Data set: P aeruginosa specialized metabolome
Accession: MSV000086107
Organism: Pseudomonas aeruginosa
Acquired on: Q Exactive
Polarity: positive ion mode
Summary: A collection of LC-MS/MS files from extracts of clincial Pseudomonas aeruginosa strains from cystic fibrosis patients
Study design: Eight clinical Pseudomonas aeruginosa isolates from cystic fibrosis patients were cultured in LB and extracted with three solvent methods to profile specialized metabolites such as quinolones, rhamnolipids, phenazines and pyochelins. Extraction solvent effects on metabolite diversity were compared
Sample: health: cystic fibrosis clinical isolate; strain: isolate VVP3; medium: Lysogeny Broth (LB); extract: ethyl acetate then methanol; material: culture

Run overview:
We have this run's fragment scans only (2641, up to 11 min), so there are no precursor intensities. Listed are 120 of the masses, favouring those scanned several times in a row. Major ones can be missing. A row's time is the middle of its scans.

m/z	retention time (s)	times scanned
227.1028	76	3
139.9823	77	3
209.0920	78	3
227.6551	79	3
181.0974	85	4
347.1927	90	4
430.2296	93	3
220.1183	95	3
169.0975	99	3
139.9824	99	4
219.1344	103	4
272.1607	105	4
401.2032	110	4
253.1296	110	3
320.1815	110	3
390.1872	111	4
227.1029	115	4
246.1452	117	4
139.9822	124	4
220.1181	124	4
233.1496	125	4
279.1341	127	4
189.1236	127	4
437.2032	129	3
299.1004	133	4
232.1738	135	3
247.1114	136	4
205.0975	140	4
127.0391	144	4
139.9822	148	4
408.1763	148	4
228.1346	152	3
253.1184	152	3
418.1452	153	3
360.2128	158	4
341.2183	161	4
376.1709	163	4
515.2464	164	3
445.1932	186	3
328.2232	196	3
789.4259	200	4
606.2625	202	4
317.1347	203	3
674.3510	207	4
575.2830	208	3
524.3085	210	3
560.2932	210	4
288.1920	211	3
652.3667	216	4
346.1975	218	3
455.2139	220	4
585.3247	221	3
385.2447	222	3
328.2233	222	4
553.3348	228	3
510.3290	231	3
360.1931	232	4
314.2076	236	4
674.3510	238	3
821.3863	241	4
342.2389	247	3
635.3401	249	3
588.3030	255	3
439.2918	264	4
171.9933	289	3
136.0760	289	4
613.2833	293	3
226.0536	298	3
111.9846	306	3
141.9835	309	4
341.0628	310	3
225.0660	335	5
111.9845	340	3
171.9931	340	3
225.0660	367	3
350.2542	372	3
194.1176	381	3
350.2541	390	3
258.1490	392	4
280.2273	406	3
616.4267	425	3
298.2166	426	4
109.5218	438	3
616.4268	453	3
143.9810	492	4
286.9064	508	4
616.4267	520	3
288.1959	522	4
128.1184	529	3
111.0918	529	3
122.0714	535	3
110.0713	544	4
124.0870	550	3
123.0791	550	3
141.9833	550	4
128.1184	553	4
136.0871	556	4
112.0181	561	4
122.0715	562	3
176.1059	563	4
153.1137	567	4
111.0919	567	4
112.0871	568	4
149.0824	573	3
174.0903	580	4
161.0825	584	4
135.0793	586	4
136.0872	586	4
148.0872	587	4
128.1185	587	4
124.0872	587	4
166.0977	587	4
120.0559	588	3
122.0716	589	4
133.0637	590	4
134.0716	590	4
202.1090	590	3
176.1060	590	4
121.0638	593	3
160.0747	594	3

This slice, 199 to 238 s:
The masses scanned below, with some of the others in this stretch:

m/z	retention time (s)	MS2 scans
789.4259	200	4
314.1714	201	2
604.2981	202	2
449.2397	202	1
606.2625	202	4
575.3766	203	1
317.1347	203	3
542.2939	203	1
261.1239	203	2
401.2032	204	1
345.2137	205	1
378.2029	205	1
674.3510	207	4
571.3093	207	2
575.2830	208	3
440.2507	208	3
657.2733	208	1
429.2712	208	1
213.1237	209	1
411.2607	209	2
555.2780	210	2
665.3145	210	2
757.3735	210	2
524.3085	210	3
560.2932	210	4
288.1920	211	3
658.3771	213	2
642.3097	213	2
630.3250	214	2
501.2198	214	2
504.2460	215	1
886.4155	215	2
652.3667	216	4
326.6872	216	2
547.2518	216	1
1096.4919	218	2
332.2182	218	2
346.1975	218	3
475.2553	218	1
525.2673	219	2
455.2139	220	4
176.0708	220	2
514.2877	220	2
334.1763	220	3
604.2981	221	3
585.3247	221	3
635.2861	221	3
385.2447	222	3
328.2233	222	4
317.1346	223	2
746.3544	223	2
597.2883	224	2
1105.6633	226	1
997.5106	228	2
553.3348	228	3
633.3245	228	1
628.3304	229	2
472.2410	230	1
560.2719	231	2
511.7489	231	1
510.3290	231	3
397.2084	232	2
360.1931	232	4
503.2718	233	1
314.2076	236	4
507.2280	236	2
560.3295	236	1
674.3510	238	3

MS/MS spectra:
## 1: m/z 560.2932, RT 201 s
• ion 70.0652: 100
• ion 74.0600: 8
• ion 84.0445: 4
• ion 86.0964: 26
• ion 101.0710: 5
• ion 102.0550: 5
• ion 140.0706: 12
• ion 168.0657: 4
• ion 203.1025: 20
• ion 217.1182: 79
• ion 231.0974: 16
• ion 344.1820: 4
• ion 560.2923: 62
Ion C24H42N5O10+, likely [M+H]+ of C24H41N5O10; structure open. Class: Polypeptides.
Structure candidates for C24H41N5O10 [M+H]+, most likely first: CCC(C)C(NC(=O)C(CCC(=O)O)NC(=O)C(N)C(C)O)C(=O)N1CCCC1C(=O)NC(C(=O)O)C(C)O (in silico) 20% | something else 80%
Assigned peaks: 70.0652 C4H8N+ | 74.0600 C3H8NO+ | 86.0964 C5H12N+ | 101.0710 C4H9N2O+ | 102.0550 C4H8NO2+ | 140.0706 C7H10NO2+ | 168.0657 C8H10NO3+ | 203.1025 C8H15N2O4+ | 217.1182 C9H17N2O4+ | 231.0974 C9H15N2O5+ | 560.2923 C24H42N5O10+ precursor

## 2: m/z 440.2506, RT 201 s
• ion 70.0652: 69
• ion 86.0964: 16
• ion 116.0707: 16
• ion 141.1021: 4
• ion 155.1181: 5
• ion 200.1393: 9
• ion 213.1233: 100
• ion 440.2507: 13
Ion C20H34N5O6+, likely [M+H]+ of C20H33N5O6; structure open. Class: Polypeptides.
Structure candidates for C20H33N5O6 [M+H]+, most likely first: CCC(C)C(NC(=O)C(N)CC(N)=O)C(=O)N1CCCC1C(=O)N1CCCC1C(=O)O (in silico) 15% | something else 85%
Assigned peaks: 70.0652 C4H8N+ | 86.0964 C5H12N+ | 116.0707 C5H10NO2+ | 155.1181 C8H15N2O+ | 200.1393 C9H18N3O2+ | 213.1233 C10H17N2O3+ | 440.2507 C20H34N5O6+ precursor

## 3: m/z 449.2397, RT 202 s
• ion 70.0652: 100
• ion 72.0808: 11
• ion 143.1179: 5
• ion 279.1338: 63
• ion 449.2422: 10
Ion C22H33N4O6+, likely [M+H]+ of C22H32N4O6; structure open. Class: Polypeptides.
Structure candidates for C22H32N4O6 [M+H]+, most likely first: CCC(C)C(NC(=O)CN)C(=O)N1CCCC1C(=O)NC(Cc1ccc(O)cc1)C(=O)O (in silico) 9% | CC(C)CC(NC(=O)CN)C(=O)N1CCCC1C(=O)NC(Cc1ccc(O)cc1)C(=O)O (in silico) 3% | something else 88%
Assigned peaks: 70.0652 C4H8N+ | 72.0808 C4H10N+ | 143.1179 C7H15N2O+ | 279.1338 C14H19N2O4+ | 449.2422 C22H33N4O6+ precursor

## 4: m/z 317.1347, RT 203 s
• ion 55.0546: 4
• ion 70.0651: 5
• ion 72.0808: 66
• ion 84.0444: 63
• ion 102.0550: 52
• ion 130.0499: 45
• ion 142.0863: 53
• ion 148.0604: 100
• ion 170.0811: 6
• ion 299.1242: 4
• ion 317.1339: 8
Ion C13H21N2O7+, likely [M+H]+ of C13H20N2O7; structure open.
Structure candidates for C13H20N2O7 [M+H]+, most likely first: CC(=O)C(=O)NC(C(=O)NC(CCC(=O)O)C(=O)O)C(C)C (in silico) 12% | something else 88%
Assigned peaks: 70.0651 C4H8N+ | 72.0808 C4H10N+ | 84.0444 C4H6NO+ | 102.0550 C4H8NO2+ | 130.0499 C5H8NO3+ | 142.0863 C7H12NO2+ | 148.0604 C5H10NO4+ | 170.0811 C8H12NO3+ | 299.1242 C13H19N2O6+ (loss of H2O) | 317.1339 C13H21N2O7+ precursor

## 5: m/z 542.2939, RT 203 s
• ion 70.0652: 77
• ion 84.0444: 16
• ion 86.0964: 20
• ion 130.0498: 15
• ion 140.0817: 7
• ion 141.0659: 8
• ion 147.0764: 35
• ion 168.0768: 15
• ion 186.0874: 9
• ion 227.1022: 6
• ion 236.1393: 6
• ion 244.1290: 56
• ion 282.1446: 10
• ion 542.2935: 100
Ion C23H40N7O8+, likely [M+H]+ of C23H39N7O8; structure open. Class: Polypeptides.
Structure candidates for C23H39N7O8 [M+H]+, most likely first: CC(C)CC(NC(=O)CNC(=O)C(N)CCC(N)=O)C(=O)N1CCCC1C(=O)NC(CCC(N)=O)C(=O)O (in silico) 10% | CCC(C)C(NC(=O)CNC(=O)C(N)CCC(N)=O)C(=O)N1CCCC1C(=O)NC(CCC(N)=O)C(=O)O (in silico) 3% | something else 87%
Assigned peaks: 70.0652 C4H8N+ | 84.0444 C4H6NO+ | 86.0964 C5H12N+ | 130.0498 C5H8NO3+ | 140.0817 C6H10N3O+ | 141.0659 C6H9N2O2+ | 147.0764 C5H11N2O3+ | 168.0768 C7H10N3O2+ | 186.0874 C7H12N3O3+ | 227.1022 C10H15N2O4+ | 236.1393 C12H18N3O2+ | 244.1290 C10H18N3O4+ | 282.1446 C13H20N3O4+ | 542.2935 C23H40N7O8+ precursor

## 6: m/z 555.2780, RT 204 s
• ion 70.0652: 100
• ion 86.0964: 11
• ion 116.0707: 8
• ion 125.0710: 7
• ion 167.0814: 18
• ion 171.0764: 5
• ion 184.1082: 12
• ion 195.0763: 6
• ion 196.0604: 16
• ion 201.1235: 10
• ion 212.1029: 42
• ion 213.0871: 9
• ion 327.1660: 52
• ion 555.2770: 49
Ion C24H39N6O9+, likely [M+H]+ of C24H38N6O9; structure open. Class: Polypeptides.
Structure candidates for C24H38N6O9 [M+H]+, most likely first: CCC(C)C(NC(=O)C(N)CC(=O)O)C(=O)N1CCCC1C(=O)NC(CC(N)=O)C(=O)N1CCCC1C(=O)O (in silico) 19% | something else 81%
Assigned peaks: 70.0652 C4H8N+ | 86.0964 C5H12N+ | 116.0707 C5H10NO2+ | 125.0710 C6H9N2O+ | 167.0814 C8H11N2O2+ | 171.0764 C7H11N2O3+ | 184.1082 C8H14N3O2+ | 195.0763 C9H11N2O3+ | 196.0604 C9H10NO4+ | 201.1235 C9H17N2O3+ | 212.1029 C9H14N3O3+ | 213.0871 C9H13N2O4+ | 555.2770 C24H39N6O9+ precursor

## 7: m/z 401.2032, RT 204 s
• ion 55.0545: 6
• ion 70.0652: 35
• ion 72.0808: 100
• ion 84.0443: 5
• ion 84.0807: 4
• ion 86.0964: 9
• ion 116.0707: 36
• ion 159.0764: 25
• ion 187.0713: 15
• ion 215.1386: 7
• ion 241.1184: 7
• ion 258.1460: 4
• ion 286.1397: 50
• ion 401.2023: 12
Ion C17H29N4O7+, likely [M+H]+ of C17H28N4O7; structure open.
Assigned peaks: 55.0545 C4H7+ | 70.0652 C4H8N+ | 72.0808 C4H10N+ | 84.0443 C4H6NO+ | 86.0964 C5H12N+ | 116.0707 C5H10NO2+ | 159.0764 C6H11N2O3+ | 187.0713 C7H11N2O4+ | 215.1386 C10H19N2O3+ | 241.1184 C11H17N2O4+ | 286.1397 C12H20N3O5+ | 401.2023 C17H29N4O7+ precursor

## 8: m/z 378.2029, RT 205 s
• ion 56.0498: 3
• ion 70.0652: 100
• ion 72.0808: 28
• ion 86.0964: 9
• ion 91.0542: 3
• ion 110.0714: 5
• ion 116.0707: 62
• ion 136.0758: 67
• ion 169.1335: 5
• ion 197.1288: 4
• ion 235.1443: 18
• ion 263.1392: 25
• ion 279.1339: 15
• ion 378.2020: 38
Ion C19H28N3O5+, likely [M+H]+ of C19H27N3O5; structure open. Class: Carboxylic acids and derivatives.
Structure candidates for C19H27N3O5 [M+H]+, most likely first: Val-Tyr-Pro, CC(C)C(N)C(=O)NC(Cc1ccc(O)cc1)C(=O)N1CCCC1C(=O)O 27% | Tyr-Val-Pro, CC(C)C(NC(=O)C(N)Cc1ccc(O)cc1)C(=O)N1CCCC1C(=O)O 20% | something else 53%
Assigned peaks: 70.0652 C4H8N+ | 72.0808 C4H10N+ | 86.0964 C5H12N+ | 110.0714 C5H8N3+ | 116.0707 C5H10NO2+ | 136.0758 C8H10NO+ | 169.1335 C9H17N2O+ | 235.1443 C13H19N2O2+ | 263.1392 C14H19N2O3+ | 279.1339 C14H19N2O4+ (loss of C5H9NO) | 378.2020 C19H28N3O5+ precursor

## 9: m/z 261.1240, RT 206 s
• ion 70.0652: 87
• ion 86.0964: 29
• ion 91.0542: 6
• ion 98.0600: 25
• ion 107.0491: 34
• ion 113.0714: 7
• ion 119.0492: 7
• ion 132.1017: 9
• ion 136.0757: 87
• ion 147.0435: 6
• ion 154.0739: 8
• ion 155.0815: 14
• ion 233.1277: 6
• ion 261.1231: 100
C14H16N2O3, seen as [M+H]+. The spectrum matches cyclo(tyrosyl-prolyl), O=C1C(Cc2ccc(O)cc2)N=C(O)C2CCCN12 (MSI level 2). Compound class: Carboxylic acids and derivatives.
Assigned peaks: 70.0652 C4H8N+ pyrrolinium (proline/pyrrolidine immonium) | 98.0600 C5H8NO+ | 107.0491 C7H7O+ hydroxybenzyl | 113.0714 C5H9N2O+ | 119.0492 C8H7O+ | 136.0757 C8H10NO+ tyrosine immonium | 147.0435 C9H7O2+ | 155.0815 C7H11N2O2+ (*C1N=C(O)C2CCCN2C1=O) | 233.1277 C13H17N2O2+ (loss of CO) | 261.1231 C14H17N2O3+ precursor

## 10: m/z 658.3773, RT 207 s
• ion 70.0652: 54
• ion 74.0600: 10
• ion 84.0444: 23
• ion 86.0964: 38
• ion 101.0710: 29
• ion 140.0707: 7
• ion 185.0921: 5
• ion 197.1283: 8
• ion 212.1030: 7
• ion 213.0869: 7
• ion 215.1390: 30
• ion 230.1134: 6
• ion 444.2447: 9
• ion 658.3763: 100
Ion C29H52N7O10+, likely [M+H]+ of C29H51N7O10; structure open. Class: Polypeptides.
Assigned peaks: 70.0652 C4H8N+ | 74.0600 C3H8NO+ | 84.0444 C4H6NO+ | 86.0964 C5H12N+ | 101.0710 C4H9N2O+ | 140.0707 C7H10NO2+ | 185.0921 C8H13N2O3+ | 197.1283 C10H17N2O2+ | 212.1030 C9H14N3O3+ | 213.0869 C9H13N2O4+ | 215.1390 C10H19N2O3+ | 230.1134 C9H16N3O4+ | 444.2447 C19H34N5O7+ | 658.3763 C29H52N7O10+ precursor

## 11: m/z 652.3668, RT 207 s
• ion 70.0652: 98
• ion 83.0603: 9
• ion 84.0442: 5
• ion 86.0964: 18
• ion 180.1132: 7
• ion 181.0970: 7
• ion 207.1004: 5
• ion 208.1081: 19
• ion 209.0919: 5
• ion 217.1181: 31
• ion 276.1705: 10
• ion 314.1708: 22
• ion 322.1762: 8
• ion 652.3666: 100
Composition C30H50N7O9+; not identified further.
Assigned peaks: 70.0652 C4H8N+ | 83.0603 C4H7N2+ | 84.0442 C4H6NO+ | 86.0964 C5H12N+ | 180.1132 C9H14N3O+ | 181.0970 C9H13N2O2+ | 208.1081 C10H14N3O2+ | 209.0919 C10H13N2O3+ | 217.1181 C9H17N2O4+ | 276.1705 C15H22N3O2+ | 314.1708 C14H24N3O5+ | 652.3666 C30H50N7O9+ precursor

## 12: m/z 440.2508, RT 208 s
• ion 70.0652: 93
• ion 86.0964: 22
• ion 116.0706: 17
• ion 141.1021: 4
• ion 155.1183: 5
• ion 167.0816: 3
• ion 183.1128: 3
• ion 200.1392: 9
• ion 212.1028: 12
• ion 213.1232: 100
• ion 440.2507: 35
Ion C20H34N5O6+, likely [M+H]+ of C20H33N5O6; structure open.
Structure candidates for C20H33N5O6 [M+H]+, most likely first: CCC(C)C(NC(=O)C(N)CC(N)=O)C(=O)N1CCCC1C(=O)N1CCCC1C(=O)O (in silico) 15% | something else 85%
Assigned peaks: 70.0652 C4H8N+ | 86.0964 C5H12N+ | 116.0706 C5H10NO2+ | 155.1183 C8H15N2O+ | 200.1392 C9H18N3O2+ | 212.1028 C9H14N3O3+ | 213.1232 C10H17N2O3+ | 440.2507 C20H34N5O6+ precursor

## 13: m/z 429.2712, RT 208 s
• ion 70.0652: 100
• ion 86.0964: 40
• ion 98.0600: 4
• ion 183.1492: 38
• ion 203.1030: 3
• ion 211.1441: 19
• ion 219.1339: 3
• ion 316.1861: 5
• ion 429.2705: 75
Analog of diprotin A (CCC(C)C(N)C(=O)N1CCCC1C(=O)NC(C(=O)O)C(C)CC); mass difference +87.0320, +C3H5NO2. Formula C20H36N4O6, [M+H]+. The link is tentative.
Assigned peaks: 70.0652 C4H8N+ | 86.0964 C5H12N+ | 98.0600 C5H8NO+ | 183.1492 C10H19N2O+ | 203.1030 C8H15N2O4+ | 211.1441 C11H19N2O2+ | 219.1339 C9H19N2O4+ | 316.1861 C14H26N3O5+ | 429.2705 C20H37N4O6+ precursor

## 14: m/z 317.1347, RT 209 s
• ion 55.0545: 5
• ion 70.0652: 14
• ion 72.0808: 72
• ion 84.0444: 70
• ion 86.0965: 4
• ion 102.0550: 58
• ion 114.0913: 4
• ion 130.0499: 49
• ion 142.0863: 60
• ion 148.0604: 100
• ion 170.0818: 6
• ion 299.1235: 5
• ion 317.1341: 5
Ion C13H21N2O7+, likely [M+H]+ of C13H20N2O7; structure open.
Structure candidates for C13H20N2O7 [M+H]+, most likely first: CC(=O)C(=O)NC(C(=O)NC(CCC(=O)O)C(=O)O)C(C)C (in silico) 12% | something else 88%
Assigned peaks: 55.0545 C4H7+ | 70.0652 C4H8N+ | 72.0808 C4H10N+ | 84.0444 C4H6NO+ | 86.0965 C5H12N+ | 102.0550 C4H8NO2+ | 114.0913 C6H12NO+ | 130.0499 C5H8NO3+ | 142.0863 C7H12NO2+ | 148.0604 C5H10NO4+ | 170.0818 C8H12NO3+ | 299.1235 C13H19N2O6+ (loss of H2O) | 317.1341 C13H21N2O7+ precursor

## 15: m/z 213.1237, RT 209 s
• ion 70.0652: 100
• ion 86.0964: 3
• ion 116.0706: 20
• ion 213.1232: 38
Composition C10H17N2O3+; not identified further. Class: Carboxylic acids and derivatives. Possibly formed in the source.
Assigned peaks: 70.0652 C4H8N+ | 116.0706 C5H10NO2+ (loss of C5H7NO) | 213.1232 C10H17N2O3+ precursor

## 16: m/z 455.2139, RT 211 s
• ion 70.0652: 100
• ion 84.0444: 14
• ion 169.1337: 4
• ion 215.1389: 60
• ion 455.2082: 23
Composition C20H31N4O8+; not identified further.
Assigned peaks: 70.0652 C4H8N+ | 84.0444 C4H6NO+ | 215.1389 C10H19N2O3+ | 455.2082 C20H31N4O8+ precursor

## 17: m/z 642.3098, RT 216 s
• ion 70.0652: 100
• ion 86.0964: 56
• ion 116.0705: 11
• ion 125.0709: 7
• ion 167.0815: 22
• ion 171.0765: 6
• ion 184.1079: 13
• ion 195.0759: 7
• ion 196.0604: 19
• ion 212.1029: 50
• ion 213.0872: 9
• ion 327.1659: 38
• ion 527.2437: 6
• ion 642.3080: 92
Ion C27H44N7O11+, likely [M+H]+ of C27H43N7O11; structure open. Class: Polypeptides.
Assigned peaks: 70.0652 C4H8N+ | 86.0964 C5H12N+ | 116.0705 C5H10NO2+ | 125.0709 C6H9N2O+ | 167.0815 C8H11N2O2+ | 171.0765 C7H11N2O3+ | 184.1079 C8H14N3O2+ | 195.0759 C9H11N2O3+ | 196.0604 C9H10NO4+ | 212.1029 C9H14N3O3+ | 213.0872 C9H13N2O4+ | 527.2437 C22H35N6O9+ | 642.3080 C27H44N7O11+ precursor

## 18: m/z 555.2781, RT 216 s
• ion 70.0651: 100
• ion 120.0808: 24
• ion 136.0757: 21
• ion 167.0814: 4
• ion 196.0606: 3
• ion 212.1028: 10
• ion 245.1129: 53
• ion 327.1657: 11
Ion C24H39N6O9+, likely [M+H]+ of C24H38N6O9; structure open.
Assigned peaks: 70.0651 C4H8N+ | 120.0808 C8H10N+ | 136.0757 C8H10NO+ | 167.0814 C8H11N2O2+ | 212.1028 C9H14N3O3+ | 245.1129 C10H17N2O5+

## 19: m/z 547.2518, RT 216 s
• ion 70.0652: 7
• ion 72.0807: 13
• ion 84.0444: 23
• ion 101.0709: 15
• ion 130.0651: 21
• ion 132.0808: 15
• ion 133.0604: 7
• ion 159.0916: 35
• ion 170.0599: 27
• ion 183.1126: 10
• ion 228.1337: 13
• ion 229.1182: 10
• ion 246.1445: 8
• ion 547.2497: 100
Ion C25H35N6O8+, likely [M+H]+ of C25H34N6O8; structure open. Class: Polypeptides.
Structure candidates for C25H34N6O8 [M+H]+, most likely first: CC(C)C(NC(=O)C(CCC(N)=O)NC(=O)C(CC(=O)O)NC(=O)C(N)Cc1c[nH]c2ccccc12)C(=O)O (in silico) 22% | something else 78%
Assigned peaks: 70.0652 C4H8N+ | 72.0807 C4H10N+ | 84.0444 C4H6NO+ | 101.0709 C4H9N2O+ | 130.0651 C9H8N+ | 132.0808 C9H10N+ | 133.0604 C4H9N2O3+ | 159.0916 C10H11N2+ | 170.0599 C11H8NO+ | 183.1126 C9H15N2O2+ | 228.1337 C10H18N3O3+ | 229.1182 C10H17N2O4+ | 246.1445 C10H20N3O4+ | 547.2497 C25H35N6O8+ precursor

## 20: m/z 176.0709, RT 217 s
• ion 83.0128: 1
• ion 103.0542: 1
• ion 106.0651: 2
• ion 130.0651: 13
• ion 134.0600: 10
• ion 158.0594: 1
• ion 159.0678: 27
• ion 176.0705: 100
Ion C10H10NO2+, likely [M+H]+ of C10H9NO2; structure open. Class: Quinolines and derivatives.
Structure candidates for C10H9NO2 [M+H]+, most likely first: 1-hydroxy-2-methylquinolin-4-one, Cc1cc(=O)c2ccccc2n1O 46% | something else 54%
Assigned peaks: 106.0651 C7H8N+ (loss of C3H2O2) | 130.0651 C9H8N+ (loss of CH2O2) | 134.0600 C8H8NO+ (loss of C2H2O) | 159.0678 C10H9NO+• | 176.0705 C10H10NO2+ precursor

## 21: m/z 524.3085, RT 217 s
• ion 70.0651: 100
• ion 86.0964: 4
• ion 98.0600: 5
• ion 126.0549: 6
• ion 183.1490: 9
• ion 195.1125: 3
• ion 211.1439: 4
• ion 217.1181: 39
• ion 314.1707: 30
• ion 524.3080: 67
Ion C25H42N5O7+, likely [M+H]+ of C25H41N5O7; structure open. Class: Polypeptides.
Structure candidates for C25H41N5O7 [M+H]+, most likely first: CCC(C)C(NC(=O)C1CCCN1)C(=O)N1CCCC1C(=O)N1CCCC1C(=O)NC(C(=O)O)C(C)O (in silico) 13% | something else 87%
Assigned peaks: 70.0651 C4H8N+ | 86.0964 C5H12N+ | 98.0600 C5H8NO+ | 126.0549 C6H8NO2+ | 183.1490 C10H19N2O+ | 211.1439 C11H19N2O2+ | 217.1181 C9H17N2O4+ | 314.1707 C14H24N3O5+ | 524.3080 C25H42N5O7+ precursor

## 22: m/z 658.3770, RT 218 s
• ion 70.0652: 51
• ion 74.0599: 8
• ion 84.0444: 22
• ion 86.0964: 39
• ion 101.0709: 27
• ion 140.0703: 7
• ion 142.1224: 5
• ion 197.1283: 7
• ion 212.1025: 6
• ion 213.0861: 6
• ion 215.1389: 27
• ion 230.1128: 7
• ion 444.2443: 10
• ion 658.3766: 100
Ion C29H52N7O10+, likely [M+H]+ of C29H51N7O10; structure open. Class: Polypeptides.
Assigned peaks: 70.0652 C4H8N+ | 74.0599 C3H8NO+ | 84.0444 C4H6NO+ | 86.0964 C5H12N+ | 101.0709 C4H9N2O+ | 140.0703 C7H10NO2+ | 142.1224 C8H16NO+ | 197.1283 C10H17N2O2+ | 212.1025 C9H14N3O3+ | 213.0861 C9H13N2O4+ | 215.1389 C10H19N2O3+ | 230.1128 C9H16N3O4+ | 444.2443 C19H34N5O7+ | 658.3766 C29H52N7O10+ precursor

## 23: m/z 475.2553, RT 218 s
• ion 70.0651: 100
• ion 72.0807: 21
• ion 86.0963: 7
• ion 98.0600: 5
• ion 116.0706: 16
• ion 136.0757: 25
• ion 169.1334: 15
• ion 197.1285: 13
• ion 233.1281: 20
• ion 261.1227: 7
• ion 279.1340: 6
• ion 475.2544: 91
Ion C24H35N4O6+, likely [M+H]+ of C24H34N4O6; structure open. Class: Polypeptides.
Structure candidates for C24H34N4O6 [M+H]+, most likely first: CC(C)C(N)C(=O)N1CCCC1C(=O)NC(Cc1ccc(O)cc1)C(=O)N1CCCC1C(=O)O (in silico) 22% | something else 78%
Assigned peaks: 70.0651 C4H8N+ | 72.0807 C4H10N+ | 86.0963 C5H12N+ | 98.0600 C5H8NO+ | 116.0706 C5H10NO2+ | 136.0757 C8H10NO+ | 169.1334 C9H17N2O+ | 197.1285 C10H17N2O2+ | 233.1281 C13H17N2O2+ | 261.1227 C14H17N2O3+ | 279.1340 C14H19N2O4+ | 475.2544 C24H35N4O6+ precursor

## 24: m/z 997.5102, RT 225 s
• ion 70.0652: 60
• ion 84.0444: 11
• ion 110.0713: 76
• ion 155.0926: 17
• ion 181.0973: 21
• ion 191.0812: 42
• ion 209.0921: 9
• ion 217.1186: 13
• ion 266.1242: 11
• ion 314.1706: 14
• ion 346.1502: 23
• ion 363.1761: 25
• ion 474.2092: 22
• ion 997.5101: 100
Best ion formula, uncertain: C46H69N12O13+.
Assigned peaks: 70.0652 C4H8N+ | 84.0444 C4H6NO+ | 110.0713 C5H8N3+ | 155.0926 C6H11N4O+ | 181.0973 C9H13N2O2+ | 191.0812 C10H11N2O2+ | 209.0921 C10H13N2O3+ | 314.1706 C14H24N3O5+ | 997.5101 C46H69N12O13+ precursor

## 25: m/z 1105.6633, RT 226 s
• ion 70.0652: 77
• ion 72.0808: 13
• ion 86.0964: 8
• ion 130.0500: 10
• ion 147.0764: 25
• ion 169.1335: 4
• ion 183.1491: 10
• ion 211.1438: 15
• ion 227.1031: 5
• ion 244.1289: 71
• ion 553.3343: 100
Composition C52H89N12O14+; not identified further.
Assigned peaks: 70.0652 C4H8N+ | 72.0808 C4H10N+ | 86.0964 C5H12N+ | 130.0500 C5H8NO3+ | 147.0764 C5H11N2O3+ | 183.1491 C10H19N2O+ | 211.1438 C11H19N2O2+ | 244.1289 C10H18N3O4+

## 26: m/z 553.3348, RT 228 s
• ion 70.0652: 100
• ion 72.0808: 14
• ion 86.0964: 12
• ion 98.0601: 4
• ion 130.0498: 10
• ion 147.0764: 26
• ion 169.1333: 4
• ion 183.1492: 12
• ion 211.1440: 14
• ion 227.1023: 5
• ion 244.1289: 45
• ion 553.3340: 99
Tentatively CC(C)CC(N)C(=O)N1CCCC1C(=O)NC(C(=O)N1CCCC1C(=O)NC(CCC(N)=O)C(=O)O)C(C)C or a related isomer (C26H44N6O7, [M+H]+).
Assigned peaks: 70.0652 C4H8N+ | 72.0808 C4H10N+ | 86.0964 C5H12N+ | 98.0601 C5H8NO+ | 130.0498 C5H8NO3+ | 147.0764 C5H11N2O3+ | 183.1492 C10H19N2O+ | 211.1440 C11H19N2O2+ | 227.1023 C10H15N2O4+ | 244.1289 C10H18N3O4+ | 553.3340 C26H45N6O7+ precursor

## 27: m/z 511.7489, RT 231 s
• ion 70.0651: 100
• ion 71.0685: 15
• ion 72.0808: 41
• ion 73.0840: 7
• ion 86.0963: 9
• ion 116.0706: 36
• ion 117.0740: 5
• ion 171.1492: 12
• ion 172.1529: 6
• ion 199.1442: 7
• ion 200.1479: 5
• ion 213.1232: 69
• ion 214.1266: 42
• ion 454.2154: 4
Low-mass fragments fit 171.1492 C9H19N2O+, 116.0706 C5H10NO2+, 86.0963 C5H12N+, 72.0808 C4H10N+, 70.0651 C4H8N+. Possible markers: 70.0651 (proline immonium). No confident formula. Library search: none.

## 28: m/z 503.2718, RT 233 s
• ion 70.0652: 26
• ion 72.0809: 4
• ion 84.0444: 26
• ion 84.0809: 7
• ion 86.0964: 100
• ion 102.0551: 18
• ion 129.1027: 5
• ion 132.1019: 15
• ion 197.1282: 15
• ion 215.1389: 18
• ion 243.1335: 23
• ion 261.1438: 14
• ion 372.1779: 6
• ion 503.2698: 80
Tentatively CC(C)CC(N)C(=O)NC(CCC(=O)O)C(=O)NC(CCC(=O)O)C(=O)NC(CC(C)C)C(=O)O or a related isomer (C22H38N4O9, [M+H]+). Class: Polypeptides.
Structure candidates for C22H38N4O9 [M+H]+, most likely first: CC(C)CC(N)C(=O)NC(CCC(=O)O)C(=O)NC(CCC(=O)O)C(=O)NC(CC(C)C)C(=O)O 34% | something else 66%
Assigned peaks: 70.0652 C4H8N+ | 72.0809 C4H10N+ | 84.0444 C4H6NO+ | 84.0809 C5H10N+ | 86.0964 C5H12N+ | 102.0551 C4H8NO2+ | 129.1027 C6H13N2O+ | 132.1019 C6H14NO2+ | 197.1282 C10H17N2O2+ | 215.1389 C10H19N2O3+ | 243.1335 C11H19N2O4+ | 261.1438 C11H21N2O5+ | 503.2698 C22H39N4O9+ precursor

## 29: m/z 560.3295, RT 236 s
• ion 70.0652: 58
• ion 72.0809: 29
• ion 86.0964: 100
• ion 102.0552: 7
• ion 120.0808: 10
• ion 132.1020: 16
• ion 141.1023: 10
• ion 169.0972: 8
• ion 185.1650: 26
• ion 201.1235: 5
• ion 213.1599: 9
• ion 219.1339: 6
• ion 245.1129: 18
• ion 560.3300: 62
Ion C25H46N5O9+, likely [M+H]+ of C25H45N5O9; structure open. Class: Carboxylic acids and derivatives.
Assigned peaks: 70.0652 C4H8N+ | 72.0809 C4H10N+ | 86.0964 C5H12N+ | 102.0552 C4H8NO2+ | 120.0808 C8H10N+ | 132.1020 C6H14NO2+ | 141.1023 C7H13N2O+ | 169.0972 C8H13N2O2+ | 185.1650 C10H21N2O+ | 201.1235 C9H17N2O3+ | 213.1599 C11H21N2O2+ | 219.1339 C9H19N2O4+ | 245.1129 C10H17N2O5+ | 560.3300 C25H46N5O9+ precursor

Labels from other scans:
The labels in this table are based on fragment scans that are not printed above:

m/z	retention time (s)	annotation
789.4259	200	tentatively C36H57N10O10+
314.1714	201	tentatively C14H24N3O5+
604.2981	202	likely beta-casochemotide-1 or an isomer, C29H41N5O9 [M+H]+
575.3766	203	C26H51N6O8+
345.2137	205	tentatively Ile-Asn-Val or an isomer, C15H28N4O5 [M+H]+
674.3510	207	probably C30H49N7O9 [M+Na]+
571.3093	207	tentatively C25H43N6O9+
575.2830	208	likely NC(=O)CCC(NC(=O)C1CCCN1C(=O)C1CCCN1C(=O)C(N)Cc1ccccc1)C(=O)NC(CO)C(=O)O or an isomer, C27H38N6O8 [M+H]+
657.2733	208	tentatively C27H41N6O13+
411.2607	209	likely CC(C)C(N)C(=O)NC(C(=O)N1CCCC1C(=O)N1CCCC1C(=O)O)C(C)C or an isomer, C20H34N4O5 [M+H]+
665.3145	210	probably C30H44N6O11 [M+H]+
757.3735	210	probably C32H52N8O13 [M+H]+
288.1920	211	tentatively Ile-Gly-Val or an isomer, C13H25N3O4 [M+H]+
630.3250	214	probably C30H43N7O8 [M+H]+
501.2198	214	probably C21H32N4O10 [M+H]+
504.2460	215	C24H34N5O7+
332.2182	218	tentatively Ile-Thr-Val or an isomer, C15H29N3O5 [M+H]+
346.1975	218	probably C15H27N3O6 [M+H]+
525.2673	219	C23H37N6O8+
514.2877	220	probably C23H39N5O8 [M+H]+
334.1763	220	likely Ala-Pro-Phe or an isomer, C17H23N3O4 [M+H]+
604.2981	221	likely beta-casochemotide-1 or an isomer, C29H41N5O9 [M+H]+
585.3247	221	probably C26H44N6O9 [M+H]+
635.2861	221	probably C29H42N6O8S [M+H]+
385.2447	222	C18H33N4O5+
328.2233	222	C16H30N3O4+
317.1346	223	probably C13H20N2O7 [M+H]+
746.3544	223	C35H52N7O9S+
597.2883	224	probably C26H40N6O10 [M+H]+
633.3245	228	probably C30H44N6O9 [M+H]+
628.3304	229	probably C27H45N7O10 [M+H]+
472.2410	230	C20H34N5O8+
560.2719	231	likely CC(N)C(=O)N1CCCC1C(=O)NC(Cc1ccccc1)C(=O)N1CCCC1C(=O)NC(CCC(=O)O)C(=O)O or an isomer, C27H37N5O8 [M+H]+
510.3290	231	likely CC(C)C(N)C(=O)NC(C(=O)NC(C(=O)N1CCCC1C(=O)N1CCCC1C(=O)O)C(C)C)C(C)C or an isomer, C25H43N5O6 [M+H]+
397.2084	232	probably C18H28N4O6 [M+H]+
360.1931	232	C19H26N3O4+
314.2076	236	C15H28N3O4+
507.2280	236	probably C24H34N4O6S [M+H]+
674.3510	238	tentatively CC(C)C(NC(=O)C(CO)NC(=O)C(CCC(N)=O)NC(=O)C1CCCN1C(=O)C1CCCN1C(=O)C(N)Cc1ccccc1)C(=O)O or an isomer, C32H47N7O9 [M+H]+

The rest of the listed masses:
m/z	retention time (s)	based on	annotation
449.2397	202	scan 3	probably C22H32N4O6 [M+H]+
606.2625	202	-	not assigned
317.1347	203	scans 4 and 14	probably C13H20N2O7 [M+H]+
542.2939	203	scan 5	probably C23H39N7O8 [M+H]+
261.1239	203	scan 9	putatively cyclo(tyrosyl-prolyl), C14H16N2O3 [M+H]+
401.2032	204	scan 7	probably C17H28N4O7 [M+H]+
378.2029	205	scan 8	probably C19H27N3O5 [M+H]+
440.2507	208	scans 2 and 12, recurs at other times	probably C20H33N5O6 [M+H]+ (perhaps background, or a peak's tail)
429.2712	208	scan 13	probably C20H36N4O6 [M+H]+
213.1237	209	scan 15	C10H17N2O3+
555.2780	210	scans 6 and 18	probably C24H38N6O9 [M+H]+
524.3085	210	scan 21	probably C25H41N5O7 [M+H]+
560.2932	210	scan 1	probably C24H41N5O10 [M+H]+
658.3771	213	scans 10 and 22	probably C29H51N7O10 [M+H]+
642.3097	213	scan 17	probably C27H43N7O11 [M+H]+
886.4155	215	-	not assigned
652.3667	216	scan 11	C30H50N7O9+
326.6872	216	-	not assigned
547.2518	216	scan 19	probably C25H34N6O8 [M+H]+
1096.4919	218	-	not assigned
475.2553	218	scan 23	probably C24H34N4O6 [M+H]+
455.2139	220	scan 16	C20H31N4O8+
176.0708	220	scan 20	probably C10H9NO2 [M+H]+
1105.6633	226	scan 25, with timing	probably [2M+H]+ of the molecule that gives 553.3348 (C26H44N6O7)
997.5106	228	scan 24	tentatively C46H69N12O13+
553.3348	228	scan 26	tentatively CC(C)CC(N)C(=O)N1CCCC1C(=O)NC(C(=O)N1CCCC1C(=O)NC(CCC(N)=O)C(=O)O)C(C)C or an isomer, C26H44N6O7 [M+H]+
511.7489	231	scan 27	not assigned
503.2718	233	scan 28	tentatively CC(C)CC(N)C(=O)NC(CCC(=O)O)C(=O)NC(CCC(=O)O)C(=O)NC(CC(C)C)C(=O)O or an isomer, C22H38N4O9 [M+H]+
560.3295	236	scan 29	probably C25H45N5O9 [M+H]+

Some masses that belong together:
- At 228 s, 2 masses probably come from one molecule, tentatively CC(C)CC(N)C(=O)N1CCCC1C(=O)NC(C(=O)N1CCCC1C(=O)NC(CCC(N)=O)C(=O)O)C(C)C or an isomer (C26H44N6O7): 553.3348 [M+H]+ and 1105.6633 [2M+H]+.